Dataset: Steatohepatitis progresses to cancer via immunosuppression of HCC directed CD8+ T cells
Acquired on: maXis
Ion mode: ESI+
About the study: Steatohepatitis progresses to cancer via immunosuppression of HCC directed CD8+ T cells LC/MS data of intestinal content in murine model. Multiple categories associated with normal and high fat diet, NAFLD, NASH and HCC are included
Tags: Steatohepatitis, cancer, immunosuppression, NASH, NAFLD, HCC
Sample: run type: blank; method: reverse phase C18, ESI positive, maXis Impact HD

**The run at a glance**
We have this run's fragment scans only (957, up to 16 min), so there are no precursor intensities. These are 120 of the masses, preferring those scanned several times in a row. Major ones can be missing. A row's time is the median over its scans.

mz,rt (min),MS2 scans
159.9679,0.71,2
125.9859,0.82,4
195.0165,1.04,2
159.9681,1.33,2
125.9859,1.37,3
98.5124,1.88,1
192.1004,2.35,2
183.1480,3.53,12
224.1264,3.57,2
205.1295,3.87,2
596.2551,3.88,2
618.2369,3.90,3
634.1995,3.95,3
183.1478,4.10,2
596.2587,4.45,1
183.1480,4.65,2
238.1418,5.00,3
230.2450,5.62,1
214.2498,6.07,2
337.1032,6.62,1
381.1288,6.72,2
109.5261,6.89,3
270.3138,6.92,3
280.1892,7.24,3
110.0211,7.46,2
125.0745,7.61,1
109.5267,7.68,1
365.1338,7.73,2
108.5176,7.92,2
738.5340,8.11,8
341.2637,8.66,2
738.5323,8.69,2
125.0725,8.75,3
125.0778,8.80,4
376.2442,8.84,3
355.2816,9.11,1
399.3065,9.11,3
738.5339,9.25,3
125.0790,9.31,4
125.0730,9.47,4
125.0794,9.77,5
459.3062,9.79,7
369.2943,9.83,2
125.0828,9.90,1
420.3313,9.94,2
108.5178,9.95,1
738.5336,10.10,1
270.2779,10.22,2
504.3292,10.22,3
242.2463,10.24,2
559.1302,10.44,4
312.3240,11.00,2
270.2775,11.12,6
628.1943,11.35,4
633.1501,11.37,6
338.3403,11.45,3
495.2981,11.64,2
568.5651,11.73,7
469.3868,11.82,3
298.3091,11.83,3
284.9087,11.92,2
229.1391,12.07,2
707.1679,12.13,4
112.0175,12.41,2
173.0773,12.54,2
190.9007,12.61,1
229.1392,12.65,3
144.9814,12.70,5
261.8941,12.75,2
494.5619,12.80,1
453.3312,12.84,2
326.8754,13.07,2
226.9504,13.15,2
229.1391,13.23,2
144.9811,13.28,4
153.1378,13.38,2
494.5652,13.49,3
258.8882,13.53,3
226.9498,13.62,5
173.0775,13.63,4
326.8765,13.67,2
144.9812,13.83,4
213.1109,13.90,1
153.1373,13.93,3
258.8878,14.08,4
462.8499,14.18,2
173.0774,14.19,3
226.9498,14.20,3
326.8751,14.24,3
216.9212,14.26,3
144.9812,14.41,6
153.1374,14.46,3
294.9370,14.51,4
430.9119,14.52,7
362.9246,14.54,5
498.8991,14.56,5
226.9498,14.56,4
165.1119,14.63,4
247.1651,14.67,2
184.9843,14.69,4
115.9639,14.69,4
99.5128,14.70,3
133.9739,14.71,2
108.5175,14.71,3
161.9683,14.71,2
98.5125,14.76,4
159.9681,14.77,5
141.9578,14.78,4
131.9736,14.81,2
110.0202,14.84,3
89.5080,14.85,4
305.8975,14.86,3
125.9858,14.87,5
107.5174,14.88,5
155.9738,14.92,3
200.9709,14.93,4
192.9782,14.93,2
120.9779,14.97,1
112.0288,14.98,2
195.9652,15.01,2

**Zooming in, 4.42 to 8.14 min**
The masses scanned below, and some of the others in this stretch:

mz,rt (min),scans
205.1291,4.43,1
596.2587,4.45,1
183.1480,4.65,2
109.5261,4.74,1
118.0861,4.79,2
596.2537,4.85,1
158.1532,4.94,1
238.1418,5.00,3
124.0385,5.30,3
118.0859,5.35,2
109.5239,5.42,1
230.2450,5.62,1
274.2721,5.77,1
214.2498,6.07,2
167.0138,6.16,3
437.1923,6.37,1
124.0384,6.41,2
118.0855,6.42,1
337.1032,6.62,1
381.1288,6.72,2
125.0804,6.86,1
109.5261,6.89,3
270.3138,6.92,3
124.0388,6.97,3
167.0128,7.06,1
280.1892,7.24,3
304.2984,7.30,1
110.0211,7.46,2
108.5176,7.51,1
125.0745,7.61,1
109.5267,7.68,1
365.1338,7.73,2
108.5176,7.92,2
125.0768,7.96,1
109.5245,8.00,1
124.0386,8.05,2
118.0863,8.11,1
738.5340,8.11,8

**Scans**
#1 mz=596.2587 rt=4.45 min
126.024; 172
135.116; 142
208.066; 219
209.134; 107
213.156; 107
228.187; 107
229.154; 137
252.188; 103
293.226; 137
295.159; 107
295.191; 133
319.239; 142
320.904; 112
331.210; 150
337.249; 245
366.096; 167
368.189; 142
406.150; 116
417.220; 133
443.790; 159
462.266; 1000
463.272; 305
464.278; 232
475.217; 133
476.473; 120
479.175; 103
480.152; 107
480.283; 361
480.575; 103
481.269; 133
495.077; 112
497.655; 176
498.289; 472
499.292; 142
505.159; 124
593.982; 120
Tentative composition C26H46NO10S2+.
Chance of each structure for C26H45NO10S2 [M+H]+:
  3-Sulfocholyltaurine, CC(CCC(=O)NCCS(=O)(=O)O)C1CCC2C3C(O)CC4CC(OS(=O)(=O)O)CCC4(C)C3CC(O)C12C (0.19)
  CC(CCC(=O)NCCS(=O)(=O)O)C1CCC2C3C(OS(=O)(=O)O)C(O)C4CC(O)CCC4(C)C3CCC12C (0.04)
  CC(CCC(=O)NCCS(=O)(=O)O)C1CCC2C3C(OS(=O)(=O)O)CC4CC(O)CCC4(C)C3CC(O)C12C (0.04)
  something else (0.73)
Peak assignments:
  498.289 = C26H44NO6S+ loss of H2O4S
  480.152 = C23H30NO6S2+
  479.175 = C21H35O8S2+
  475.217 = C23H39O6S2+
  406.150 = C17H28NO8S+
  319.239 = C24H31+
  295.159 = C13H27O5S+
  293.226 = C22H29+
  208.066 = C7H14NO4S+
  135.116 = C10H15+

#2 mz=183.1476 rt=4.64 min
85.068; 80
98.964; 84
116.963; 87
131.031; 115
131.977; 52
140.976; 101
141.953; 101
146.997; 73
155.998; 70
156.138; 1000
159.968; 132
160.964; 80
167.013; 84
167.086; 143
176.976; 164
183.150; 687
C10H19N2O+; most likely C10H18N2O as [M+H]+. No structure assigned. This scan alone may not settle the call.
Peak assignments:
  183.150 = precursor
  156.138 = C9H18NO+ loss of HCN

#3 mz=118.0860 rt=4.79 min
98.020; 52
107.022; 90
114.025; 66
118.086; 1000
Tentative composition C5H12NO2+.

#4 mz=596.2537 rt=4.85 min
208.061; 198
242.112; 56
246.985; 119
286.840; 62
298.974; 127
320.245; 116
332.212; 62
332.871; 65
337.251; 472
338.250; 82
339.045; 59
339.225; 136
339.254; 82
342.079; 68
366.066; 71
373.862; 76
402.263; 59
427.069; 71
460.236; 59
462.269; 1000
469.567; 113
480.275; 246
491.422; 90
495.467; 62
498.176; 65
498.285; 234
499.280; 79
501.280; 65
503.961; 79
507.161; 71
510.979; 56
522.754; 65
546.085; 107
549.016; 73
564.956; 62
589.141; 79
Tentative composition C26H46NO10S2+.
Chance of each structure for C26H45NO10S2 [M+H]+:
  3-Sulfocholyltaurine, CC(CCC(=O)NCCS(=O)(=O)O)C1CCC2C3C(O)CC4CC(OS(=O)(=O)O)CCC4(C)C3CC(O)C12C (0.20)
  CC(CCC(=O)NCCS(=O)(=O)O)C1CCC2C3C(OS(=O)(=O)O)CC4CC(O)CCC4(C)C3CC(O)C12C (0.05)
  CC(CCC(=O)NCCS(=O)(=O)O)C1CCC2C3C(OS(=O)(=O)O)C(O)C4CC(O)CCC4(C)C3CCC12C (0.04)
  something else (0.71)
Peak assignments:
  498.285 = C26H44NO6S+ loss of H2O4S
  427.069 = C15H23O10S2+
  366.066 = C13H20NO7S2+
  339.254 = C20H35O4+
  337.251 = C24H33O+
  208.061 = C10H10NO4+

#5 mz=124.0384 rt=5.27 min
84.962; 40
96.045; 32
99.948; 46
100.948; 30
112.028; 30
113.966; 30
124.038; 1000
Tentative composition C6H6NO2+. This scan alone may not settle the call.

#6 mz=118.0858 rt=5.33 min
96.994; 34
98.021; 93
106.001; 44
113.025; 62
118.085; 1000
Tentative composition C5H12NO2+.

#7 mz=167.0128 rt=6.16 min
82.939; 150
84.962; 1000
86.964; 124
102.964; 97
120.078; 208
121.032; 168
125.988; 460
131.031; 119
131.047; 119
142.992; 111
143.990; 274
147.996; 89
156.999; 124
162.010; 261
Likely inorganic or metal-containing ion. This scan alone may not settle the call.

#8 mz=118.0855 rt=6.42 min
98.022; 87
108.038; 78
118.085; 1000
Tentative composition C5H12NO2+. This scan alone may not settle the call.

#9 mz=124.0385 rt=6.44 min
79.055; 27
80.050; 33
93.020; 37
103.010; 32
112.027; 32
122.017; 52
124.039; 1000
Tentative composition C6H6NO2+. This scan alone may not settle the call.

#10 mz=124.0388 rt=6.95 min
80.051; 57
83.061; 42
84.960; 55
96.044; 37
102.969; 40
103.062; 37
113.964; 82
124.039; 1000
Tentative composition C6H6NO2+.

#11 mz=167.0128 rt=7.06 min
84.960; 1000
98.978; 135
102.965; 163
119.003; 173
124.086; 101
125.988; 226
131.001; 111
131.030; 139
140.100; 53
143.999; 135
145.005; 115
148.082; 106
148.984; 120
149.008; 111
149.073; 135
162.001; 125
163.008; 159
Likely calcium adduct ion: CaC5H7N2O2+. This scan alone may not settle the call.

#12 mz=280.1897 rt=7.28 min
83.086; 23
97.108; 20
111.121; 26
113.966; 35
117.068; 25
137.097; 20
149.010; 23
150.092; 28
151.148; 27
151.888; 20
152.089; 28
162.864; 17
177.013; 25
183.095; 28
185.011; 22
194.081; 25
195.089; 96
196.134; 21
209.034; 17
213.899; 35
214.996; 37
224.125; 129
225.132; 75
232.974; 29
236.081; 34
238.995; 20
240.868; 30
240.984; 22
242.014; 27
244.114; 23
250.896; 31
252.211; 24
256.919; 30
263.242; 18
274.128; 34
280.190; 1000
The ion is C16H26NO3+. This scan alone may not settle the call.

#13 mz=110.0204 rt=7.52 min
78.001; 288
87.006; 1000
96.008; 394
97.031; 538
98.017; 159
Likely inorganic or metal-containing ion. This scan alone may not settle the call.

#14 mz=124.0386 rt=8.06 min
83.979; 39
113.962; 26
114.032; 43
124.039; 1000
Tentative composition C6H6NO2+.

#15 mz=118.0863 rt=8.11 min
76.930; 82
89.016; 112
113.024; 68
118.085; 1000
The ion is C5H12NO2+.

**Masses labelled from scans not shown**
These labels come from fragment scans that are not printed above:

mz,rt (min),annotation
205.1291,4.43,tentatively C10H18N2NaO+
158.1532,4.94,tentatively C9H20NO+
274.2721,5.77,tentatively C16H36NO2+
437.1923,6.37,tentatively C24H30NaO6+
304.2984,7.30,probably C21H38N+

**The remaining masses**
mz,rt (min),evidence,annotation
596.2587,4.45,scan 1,tentatively C26H46NO10S2+
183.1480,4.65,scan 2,probably C10H18N2O [M+H]+
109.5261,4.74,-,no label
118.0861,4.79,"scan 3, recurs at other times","tentatively C5H12NO2+ (perhaps background, or a peak's tail)"
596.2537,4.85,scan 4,tentatively C26H46NO10S2+
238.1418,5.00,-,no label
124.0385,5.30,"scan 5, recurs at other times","tentatively C6H6NO2+ (perhaps background, or a peak's tail)"
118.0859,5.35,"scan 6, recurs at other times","tentatively C5H12NO2+ (perhaps background, or a peak's tail)"
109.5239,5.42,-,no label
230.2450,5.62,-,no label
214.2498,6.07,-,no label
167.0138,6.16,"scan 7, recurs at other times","probably an inorganic or metal-containing ion (perhaps background, or a peak's tail)"
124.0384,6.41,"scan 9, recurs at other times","tentatively C6H6NO2+ (perhaps background, or a peak's tail)"
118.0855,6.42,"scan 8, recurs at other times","tentatively C5H12NO2+ (perhaps background, or a peak's tail)"
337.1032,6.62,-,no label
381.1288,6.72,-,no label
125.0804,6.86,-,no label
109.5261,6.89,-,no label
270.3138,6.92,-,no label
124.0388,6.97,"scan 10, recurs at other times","tentatively C6H6NO2+ (perhaps background, or a peak's tail)"
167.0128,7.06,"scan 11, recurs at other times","probably a calcium adduct ion (perhaps background, or a peak's tail)"
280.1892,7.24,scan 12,probably C16H26NO3+
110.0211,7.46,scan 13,probably an inorganic or metal-containing ion
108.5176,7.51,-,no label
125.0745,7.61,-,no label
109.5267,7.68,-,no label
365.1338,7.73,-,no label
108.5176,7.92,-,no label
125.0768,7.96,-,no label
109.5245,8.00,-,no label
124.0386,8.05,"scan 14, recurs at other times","tentatively C6H6NO2+ (perhaps background, or a peak's tail)"
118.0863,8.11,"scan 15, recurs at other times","probably C5H12NO2+ (perhaps background, or a peak's tail)"
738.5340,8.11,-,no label